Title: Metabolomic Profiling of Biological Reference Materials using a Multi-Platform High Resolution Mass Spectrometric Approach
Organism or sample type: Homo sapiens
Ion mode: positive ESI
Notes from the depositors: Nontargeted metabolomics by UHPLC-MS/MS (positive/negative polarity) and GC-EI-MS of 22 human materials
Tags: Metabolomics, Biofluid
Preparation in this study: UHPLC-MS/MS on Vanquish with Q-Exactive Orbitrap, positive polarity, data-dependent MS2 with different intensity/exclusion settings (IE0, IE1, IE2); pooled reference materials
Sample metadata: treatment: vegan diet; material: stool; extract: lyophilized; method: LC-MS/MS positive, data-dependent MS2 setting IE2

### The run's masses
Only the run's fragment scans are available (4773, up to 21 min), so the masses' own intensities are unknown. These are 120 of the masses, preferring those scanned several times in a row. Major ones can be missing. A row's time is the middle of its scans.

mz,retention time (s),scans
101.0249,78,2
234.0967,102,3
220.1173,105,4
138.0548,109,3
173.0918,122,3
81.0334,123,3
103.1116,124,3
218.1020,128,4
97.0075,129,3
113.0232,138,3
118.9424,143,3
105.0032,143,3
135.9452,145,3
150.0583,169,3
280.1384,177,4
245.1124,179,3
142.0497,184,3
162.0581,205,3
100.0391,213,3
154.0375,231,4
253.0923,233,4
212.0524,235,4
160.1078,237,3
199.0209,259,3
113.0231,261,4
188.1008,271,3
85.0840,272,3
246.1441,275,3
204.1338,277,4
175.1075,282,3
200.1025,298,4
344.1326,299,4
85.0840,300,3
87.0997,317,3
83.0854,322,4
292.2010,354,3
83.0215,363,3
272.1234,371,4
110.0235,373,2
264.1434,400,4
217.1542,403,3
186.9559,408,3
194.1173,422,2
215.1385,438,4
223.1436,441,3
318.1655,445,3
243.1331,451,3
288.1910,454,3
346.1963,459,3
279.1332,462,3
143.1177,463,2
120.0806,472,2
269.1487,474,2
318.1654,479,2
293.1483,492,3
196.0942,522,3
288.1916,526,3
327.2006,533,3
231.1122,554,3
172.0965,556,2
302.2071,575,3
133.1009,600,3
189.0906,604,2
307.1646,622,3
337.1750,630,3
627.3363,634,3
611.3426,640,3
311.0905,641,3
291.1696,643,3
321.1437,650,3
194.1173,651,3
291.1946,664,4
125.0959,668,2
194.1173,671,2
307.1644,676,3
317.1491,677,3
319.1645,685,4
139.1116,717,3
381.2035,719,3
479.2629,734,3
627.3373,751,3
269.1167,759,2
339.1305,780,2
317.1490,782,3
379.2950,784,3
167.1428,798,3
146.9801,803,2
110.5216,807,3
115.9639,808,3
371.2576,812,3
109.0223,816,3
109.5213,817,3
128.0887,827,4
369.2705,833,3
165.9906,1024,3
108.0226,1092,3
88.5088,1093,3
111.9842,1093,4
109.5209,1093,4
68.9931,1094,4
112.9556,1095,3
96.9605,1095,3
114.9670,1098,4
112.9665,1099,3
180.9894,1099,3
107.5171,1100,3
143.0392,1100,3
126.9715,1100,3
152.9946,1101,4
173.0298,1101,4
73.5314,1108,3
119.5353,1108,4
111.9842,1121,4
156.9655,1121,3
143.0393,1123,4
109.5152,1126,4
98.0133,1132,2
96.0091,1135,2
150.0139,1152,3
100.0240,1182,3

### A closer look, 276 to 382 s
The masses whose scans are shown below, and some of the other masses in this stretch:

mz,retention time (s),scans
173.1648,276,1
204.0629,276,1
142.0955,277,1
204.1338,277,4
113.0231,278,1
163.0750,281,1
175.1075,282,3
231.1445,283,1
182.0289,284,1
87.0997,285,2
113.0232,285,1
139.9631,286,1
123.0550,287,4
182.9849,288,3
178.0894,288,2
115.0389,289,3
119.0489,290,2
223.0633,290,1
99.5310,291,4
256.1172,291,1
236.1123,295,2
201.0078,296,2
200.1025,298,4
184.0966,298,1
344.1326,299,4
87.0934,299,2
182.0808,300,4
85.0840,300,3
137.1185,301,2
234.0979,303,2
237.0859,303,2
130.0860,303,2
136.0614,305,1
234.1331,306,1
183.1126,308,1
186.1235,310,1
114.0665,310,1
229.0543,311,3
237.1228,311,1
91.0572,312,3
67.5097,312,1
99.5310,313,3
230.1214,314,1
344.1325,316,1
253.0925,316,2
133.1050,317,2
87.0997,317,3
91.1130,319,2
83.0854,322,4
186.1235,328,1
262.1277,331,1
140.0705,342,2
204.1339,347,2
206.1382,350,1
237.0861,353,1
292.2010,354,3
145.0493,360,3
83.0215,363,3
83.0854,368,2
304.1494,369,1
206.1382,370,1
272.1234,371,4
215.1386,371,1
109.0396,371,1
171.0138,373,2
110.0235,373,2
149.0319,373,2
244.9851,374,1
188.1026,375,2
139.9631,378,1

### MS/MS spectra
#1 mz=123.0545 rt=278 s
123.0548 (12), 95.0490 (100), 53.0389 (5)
Ion formula C6H7N2O+; adduct and structure open.

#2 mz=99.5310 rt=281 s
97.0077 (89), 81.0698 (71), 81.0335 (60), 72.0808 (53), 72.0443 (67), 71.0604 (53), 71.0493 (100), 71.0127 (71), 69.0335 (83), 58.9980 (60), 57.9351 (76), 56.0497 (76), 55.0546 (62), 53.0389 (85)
No annotation.

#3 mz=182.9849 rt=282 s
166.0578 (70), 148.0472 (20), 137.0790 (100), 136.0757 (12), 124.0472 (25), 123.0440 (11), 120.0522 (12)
Unassigned.

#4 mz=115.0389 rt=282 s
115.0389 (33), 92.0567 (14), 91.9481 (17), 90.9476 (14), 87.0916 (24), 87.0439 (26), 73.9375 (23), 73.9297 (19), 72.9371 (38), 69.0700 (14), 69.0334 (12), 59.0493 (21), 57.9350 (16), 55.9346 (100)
Ion formula C5H7O3+; adduct and structure open. A better scan would help confirm this. Much of the strong signal is not assigned to this ion.

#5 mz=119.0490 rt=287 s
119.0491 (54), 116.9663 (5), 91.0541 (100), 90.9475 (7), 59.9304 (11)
Ion formula C8H7O+; adduct and structure open. Possibly formed in the source.
Peak formulas, by exact mass: 91.0541 = C7H7+; 119.0491 = precursor

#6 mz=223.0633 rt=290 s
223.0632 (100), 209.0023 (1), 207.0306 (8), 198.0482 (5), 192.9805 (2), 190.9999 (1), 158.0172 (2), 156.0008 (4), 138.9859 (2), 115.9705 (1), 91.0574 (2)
Likely siloxane background ion.

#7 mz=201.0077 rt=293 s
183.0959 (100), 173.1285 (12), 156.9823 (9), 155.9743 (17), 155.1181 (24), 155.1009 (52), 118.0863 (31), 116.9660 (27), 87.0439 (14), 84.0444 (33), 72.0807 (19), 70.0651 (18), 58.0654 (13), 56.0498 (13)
Likely inorganic or metal-containing ion. A better scan would help confirm this.

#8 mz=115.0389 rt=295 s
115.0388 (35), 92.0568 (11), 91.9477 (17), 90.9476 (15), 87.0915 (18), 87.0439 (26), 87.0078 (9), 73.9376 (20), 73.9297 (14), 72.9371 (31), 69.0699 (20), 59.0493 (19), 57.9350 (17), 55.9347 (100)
Ion formula C5H7O3+; adduct and structure open. A better scan would help confirm this. Much of the strong signal is not assigned to this ion.

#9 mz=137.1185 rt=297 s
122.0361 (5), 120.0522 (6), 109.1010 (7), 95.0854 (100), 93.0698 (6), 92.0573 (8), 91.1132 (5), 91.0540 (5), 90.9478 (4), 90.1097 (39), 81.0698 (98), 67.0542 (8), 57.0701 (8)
By mass alone: 109.1010 C8H13+, 95.0854 C7H11+, 93.0698 C7H9+, 81.0698 C6H9+, 67.0542 C5H7+.

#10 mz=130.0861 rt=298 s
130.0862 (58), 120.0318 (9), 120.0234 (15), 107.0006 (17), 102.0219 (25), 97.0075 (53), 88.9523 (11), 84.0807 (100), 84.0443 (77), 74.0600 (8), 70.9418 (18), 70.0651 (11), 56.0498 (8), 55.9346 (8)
Ion formula C6H12NO2+; adduct and structure open. Class: Carboxylic acids and derivatives.
Peak formulas, by exact mass: 56.0498 = C3H6N+; 70.0651 = C4H8N+; 74.0600 = C3H8NO+; 84.0443 = C4H6NO+; 84.0807 = C5H10N+; 130.0862 = precursor

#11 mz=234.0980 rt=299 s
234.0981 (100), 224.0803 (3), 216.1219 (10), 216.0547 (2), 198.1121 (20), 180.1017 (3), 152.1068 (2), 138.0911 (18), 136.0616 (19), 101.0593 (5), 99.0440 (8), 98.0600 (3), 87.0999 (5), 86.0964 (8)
By mass alone: 138.0911 C8H12NO+, 136.0616 C5H6N5+, 101.0593 C5H9O2+, 99.0440 C5H7O2+, 98.0600 C5H8NO+, 86.0964 C5H12N+. Commonly read as 136.0616 (protonated adenine), 86.0964 (leucine or isoleucine immonium), though other structures fit.

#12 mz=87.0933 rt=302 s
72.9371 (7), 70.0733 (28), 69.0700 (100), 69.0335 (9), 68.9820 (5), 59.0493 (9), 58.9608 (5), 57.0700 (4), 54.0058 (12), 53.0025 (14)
Unknown.

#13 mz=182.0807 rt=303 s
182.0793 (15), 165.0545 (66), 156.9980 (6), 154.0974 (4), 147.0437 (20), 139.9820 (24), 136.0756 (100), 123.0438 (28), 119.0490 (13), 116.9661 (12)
C9H11NO3, seen as [M+H]+. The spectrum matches Tyrosine, NC(Cc1ccc(O)cc1)C(=O)O (MSI level 2). A positional isomer or stereoisomer could give the same spectrum.
Peak formulas, by exact mass: 119.0490 = C8H7O+; 123.0438 = C7H7O2+; 136.0756 = C8H10NO+; 147.0437 = C9H7O2+; 165.0545 = C9H9O3+; 182.0793 = precursor

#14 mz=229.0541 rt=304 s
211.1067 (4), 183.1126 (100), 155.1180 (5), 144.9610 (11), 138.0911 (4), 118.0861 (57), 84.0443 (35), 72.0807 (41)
No annotation.

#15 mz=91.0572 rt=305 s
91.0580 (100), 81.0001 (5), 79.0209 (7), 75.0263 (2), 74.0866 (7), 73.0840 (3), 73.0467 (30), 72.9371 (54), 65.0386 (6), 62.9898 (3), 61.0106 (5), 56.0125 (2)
Losses from the precursor: H2O to 73.0467.

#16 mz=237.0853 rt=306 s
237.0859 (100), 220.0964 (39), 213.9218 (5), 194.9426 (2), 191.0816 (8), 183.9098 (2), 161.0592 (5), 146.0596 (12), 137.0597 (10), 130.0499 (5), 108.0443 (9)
By mass alone: 137.0597 C8H9O2+, 130.0499 C5H8NO3+, 108.0443 C6H6NO+.

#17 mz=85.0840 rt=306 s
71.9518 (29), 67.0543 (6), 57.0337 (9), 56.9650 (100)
Ion formula C5H10N+; adduct and structure open. What was isolated is the M+1 isotope of that ion.

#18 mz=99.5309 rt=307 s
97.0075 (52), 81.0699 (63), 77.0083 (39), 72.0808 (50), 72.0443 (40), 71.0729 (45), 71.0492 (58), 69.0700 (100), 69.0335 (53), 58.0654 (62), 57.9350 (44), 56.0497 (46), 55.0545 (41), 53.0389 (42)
Unknown.

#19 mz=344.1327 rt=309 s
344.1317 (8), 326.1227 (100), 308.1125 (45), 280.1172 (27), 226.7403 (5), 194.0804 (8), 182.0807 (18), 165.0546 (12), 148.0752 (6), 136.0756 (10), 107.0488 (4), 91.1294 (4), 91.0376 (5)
C15H22NO8+; most likely C15H21NO8 as [M+H]+. No structure assigned.
Ranked candidates for C15H21NO8 [M+H]+: N-(1-deoxy-fructopyranos-1-yl)-tyrosine betaine, O=C(O)C(Cc1ccc(O)cc1)NCC1(O)OCC(O)C(O)C1O 0.15; N-Fructosyl tyrosine, O=C(O)C(Cc1ccc(O)cc1)NCC1(O)OC(CO)C(O)C1O 0.11; O=C(O)C(Cc1ccc(O)cc1)NCC(=O)C(O)C(O)C(O)CO 0.03; something else 0.71
Peak formulas, by exact mass: 107.0488 = C7H7O+; 136.0756 = C8H10NO+; 148.0752 = C9H10NO+; 165.0546 = C9H9O3+; 182.0807 = C9H12NO3+; 194.0804 = C10H12NO3+; 280.1172 = C14H18NO5+; 308.1125 = C15H18NO6+; 326.1227 = C15H20NO7+; 344.1317 = precursor

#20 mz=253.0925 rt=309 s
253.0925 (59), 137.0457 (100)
Tentatively Deoxyinosine, O=c1[nH]cnc2c1ncn2C1CC(O)C(CO)O1 or a related isomer (C10H12N4O4, [M+H]+).
Ranked candidates for C10H12N4O4 [M+H]+: Deoxyinosine, O=c1[nH]cnc2c1ncn2C1CC(O)C(CO)O1 0.18; O=c1[nH]cnc2c1ncn2C1COC(CO)C1O 0.03; something else 0.79
Peak formulas, by exact mass: 137.0457 = C5H5N4O+; 253.0925 = precursor

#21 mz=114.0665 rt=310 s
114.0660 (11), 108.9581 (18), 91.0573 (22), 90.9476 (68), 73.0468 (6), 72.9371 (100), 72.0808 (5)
Ion formula probably C4H8N3O+. Possibly formed in the source. Much of the strong signal is not assigned to this ion.

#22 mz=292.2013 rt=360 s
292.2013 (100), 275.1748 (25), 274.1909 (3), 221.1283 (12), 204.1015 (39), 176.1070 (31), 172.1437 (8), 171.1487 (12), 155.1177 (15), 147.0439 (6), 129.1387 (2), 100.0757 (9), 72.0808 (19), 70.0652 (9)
C16H26N3O2+; most likely C16H25N3O2 as [M+H]+. No structure assigned.
Ranked candidates for C16H25N3O2 [M+H]+: OC1=NCCCNCCCCNC(c2ccc(O)cc2)C1 (in silico) 0.19; something else 0.81
Peak formulas, by exact mass: 70.0652 = C4H8N+; 72.0808 = C4H10N+; 100.0757 = C5H10NO+; 129.1387 = C7H17N2+; 147.0439 = C9H7O2+; 155.1177 = C8H15N2O+; 171.1487 = C9H19N2O+; 172.1437 = C8H18N3O+; 176.1070 = C11H14NO+; 204.1015 = C12H14NO2+; 221.1283 = C12H17N2O2+; 274.1909 = C16H24N3O+; 275.1748 = C16H23N2O2+; 292.2013 = precursor

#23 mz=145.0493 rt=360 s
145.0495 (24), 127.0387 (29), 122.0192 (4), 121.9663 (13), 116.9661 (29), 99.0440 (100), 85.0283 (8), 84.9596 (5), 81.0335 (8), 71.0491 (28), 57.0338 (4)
Ion formula C6H9O4+; adduct and structure open.
Peak formulas, by exact mass: 57.0338 = C3H5O+; 71.0491 = C4H7O+; 81.0335 = C5H5O+; 85.0283 = C4H5O2+; 99.0440 = C5H7O2+; 127.0387 = C6H7O3+; 145.0495 = precursor

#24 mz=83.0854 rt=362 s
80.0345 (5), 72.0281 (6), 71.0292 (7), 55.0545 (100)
Ion formula C6H11+; adduct and structure open.
Ranked candidates for C6H12O [M+H-H2O]+: 3-Hexen-1-ol, CCC=CCCO 0.20; 1-hexen-3-ol, C=CC(O)CCC 0.08; Cyclohexanol, OC1CCCCC1 0.06; something else 0.66
Peak formulas, by exact mass: 55.0545 = C4H7+

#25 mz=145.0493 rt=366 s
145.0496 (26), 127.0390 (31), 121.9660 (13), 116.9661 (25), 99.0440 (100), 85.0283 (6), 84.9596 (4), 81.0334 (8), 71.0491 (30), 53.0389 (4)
Ion formula C6H9O4+; adduct and structure open.
Peak formulas, by exact mass: 53.0389 = C4H5+; 71.0491 = C4H7O+; 81.0334 = C5H5O+; 85.0283 = C4H5O2+; 99.0440 = C5H7O2+; 127.0390 = C6H7O3+; 145.0496 = precursor

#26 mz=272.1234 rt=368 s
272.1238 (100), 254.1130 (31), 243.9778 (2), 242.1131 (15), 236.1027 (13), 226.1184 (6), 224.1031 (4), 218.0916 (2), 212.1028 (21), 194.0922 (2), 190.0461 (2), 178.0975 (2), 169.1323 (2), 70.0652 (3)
C11H18N3O5+; most likely C11H17N3O5 as [M+H]+. No structure assigned.
Ranked candidates for C11H17N3O5 [M+H]+: CC1CC2C(O)N=C(N)NC23C(O)C(=O)OC1C3O 0.25; something else 0.75
Peak formulas, by exact mass: 70.0652 = C4H8N+; 169.1323 = C9H17N2O+; 178.0975 = C9H12N3O+; 190.0461 = C5H8N3O5+; 194.0922 = C9H12N3O2+; 212.1028 = C9H14N3O3+; 218.0916 = C11H12N3O2+; 224.1031 = C10H14N3O3+; 226.1184 = C10H16N3O3+; 236.1027 = C11H14N3O3+; 242.1131 = C10H16N3O4+; 254.1130 = C11H16N3O4+; 272.1238 = precursor

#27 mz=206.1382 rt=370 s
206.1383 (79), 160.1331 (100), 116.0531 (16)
Ion formula C9H20NO4+; adduct and structure open.
Peak formulas, by exact mass: 160.1331 = C8H18NO2+; 206.1383 = precursor

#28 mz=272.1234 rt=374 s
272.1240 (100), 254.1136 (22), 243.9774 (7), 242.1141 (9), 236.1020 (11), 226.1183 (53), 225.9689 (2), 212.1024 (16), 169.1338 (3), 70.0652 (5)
C11H18N3O5+; most likely C11H17N3O5 as [M+H]+. No structure assigned.
Ranked candidates for C11H17N3O5 [M+H]+: CC1CC2C(O)N=C(N)NC23C(O)C(=O)OC1C3O 0.24; something else 0.76
Peak formulas, by exact mass: 70.0652 = C4H8N+; 169.1338 = C9H17N2O+; 212.1024 = C9H14N3O3+; 226.1183 = C10H16N3O3+; 236.1020 = C11H14N3O3+; 242.1141 = C10H16N3O4+; 254.1136 = C11H16N3O4+; 272.1240 = precursor

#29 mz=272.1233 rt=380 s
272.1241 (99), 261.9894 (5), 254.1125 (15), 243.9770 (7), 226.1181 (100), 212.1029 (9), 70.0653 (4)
C11H18N3O5+; most likely C11H17N3O5 as [M+H]+. No structure assigned.
Peak formulas, by exact mass: 70.0653 = C4H8N+; 212.1029 = C9H14N3O3+; 226.1181 = C10H16N3O3+; 254.1125 = C11H16N3O4+; 272.1241 = precursor

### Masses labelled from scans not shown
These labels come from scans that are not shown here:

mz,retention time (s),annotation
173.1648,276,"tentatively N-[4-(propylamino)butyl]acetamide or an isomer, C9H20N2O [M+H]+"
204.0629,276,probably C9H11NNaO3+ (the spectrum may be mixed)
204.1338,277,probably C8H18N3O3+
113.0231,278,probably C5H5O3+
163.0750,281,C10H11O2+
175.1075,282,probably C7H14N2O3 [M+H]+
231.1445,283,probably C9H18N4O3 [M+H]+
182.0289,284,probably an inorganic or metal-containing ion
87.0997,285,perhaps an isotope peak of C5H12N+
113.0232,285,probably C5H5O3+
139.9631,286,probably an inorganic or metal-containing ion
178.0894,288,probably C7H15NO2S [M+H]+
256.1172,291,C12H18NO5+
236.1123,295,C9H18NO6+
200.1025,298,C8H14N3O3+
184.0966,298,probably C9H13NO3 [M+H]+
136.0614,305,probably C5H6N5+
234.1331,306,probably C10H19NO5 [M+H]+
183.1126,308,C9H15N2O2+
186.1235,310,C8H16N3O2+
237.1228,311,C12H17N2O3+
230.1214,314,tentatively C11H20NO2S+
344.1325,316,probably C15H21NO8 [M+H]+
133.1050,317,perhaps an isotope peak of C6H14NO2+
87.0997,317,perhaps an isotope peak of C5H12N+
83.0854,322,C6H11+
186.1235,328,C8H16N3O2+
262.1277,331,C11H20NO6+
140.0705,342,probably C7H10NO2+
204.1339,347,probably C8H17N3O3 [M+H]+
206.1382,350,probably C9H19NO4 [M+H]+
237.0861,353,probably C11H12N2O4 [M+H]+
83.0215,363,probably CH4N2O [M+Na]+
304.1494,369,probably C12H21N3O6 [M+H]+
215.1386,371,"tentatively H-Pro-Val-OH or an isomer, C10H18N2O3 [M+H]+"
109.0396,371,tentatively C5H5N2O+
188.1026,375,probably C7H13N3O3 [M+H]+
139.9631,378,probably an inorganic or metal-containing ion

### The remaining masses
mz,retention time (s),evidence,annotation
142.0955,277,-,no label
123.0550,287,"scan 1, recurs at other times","probably C6H7N2O+ (perhaps background, or a peak's tail)"
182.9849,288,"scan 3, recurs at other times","no label (perhaps background, or a peak's tail)"
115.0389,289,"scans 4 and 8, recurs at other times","probably C5H7O3+ (the spectrum may be mixed) (perhaps background, or a peak's tail)"
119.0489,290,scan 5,C8H7O+
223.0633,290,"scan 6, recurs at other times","probably a siloxane background ion (perhaps background, or a peak's tail)"
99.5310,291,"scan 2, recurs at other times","no label (perhaps background, or a peak's tail)"
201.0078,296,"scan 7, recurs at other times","probably an inorganic or metal-containing ion (perhaps background, or a peak's tail)"
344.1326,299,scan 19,probably C15H21NO8 [M+H]+
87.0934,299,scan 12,no label
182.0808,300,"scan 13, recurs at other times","putatively Tyrosine, C9H11NO3 [M+H]+ (perhaps background, or a peak's tail)"
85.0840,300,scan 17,perhaps an isotope peak of C5H10N+
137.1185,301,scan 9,no label
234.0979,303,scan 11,no label
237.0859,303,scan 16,no label
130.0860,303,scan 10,C6H12NO2+
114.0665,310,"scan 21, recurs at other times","tentatively C4H8N3O+ (the spectrum may be mixed) (perhaps background, or a peak's tail)"
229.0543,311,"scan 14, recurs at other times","no label (perhaps background, or a peak's tail)"
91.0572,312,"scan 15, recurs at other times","no label (perhaps background, or a peak's tail)"
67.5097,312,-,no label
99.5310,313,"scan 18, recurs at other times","no label (perhaps background, or a peak's tail)"
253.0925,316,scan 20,"tentatively Deoxyinosine or an isomer, C10H12N4O4 [M+H]+"
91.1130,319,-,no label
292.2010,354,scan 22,probably C16H25N3O2 [M+H]+
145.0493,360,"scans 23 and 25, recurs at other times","C6H9O4+ (perhaps background, or a peak's tail)"
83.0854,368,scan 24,C6H11+
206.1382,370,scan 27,C9H20NO4+
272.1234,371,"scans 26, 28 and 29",probably C11H17N3O5 [M+H]+
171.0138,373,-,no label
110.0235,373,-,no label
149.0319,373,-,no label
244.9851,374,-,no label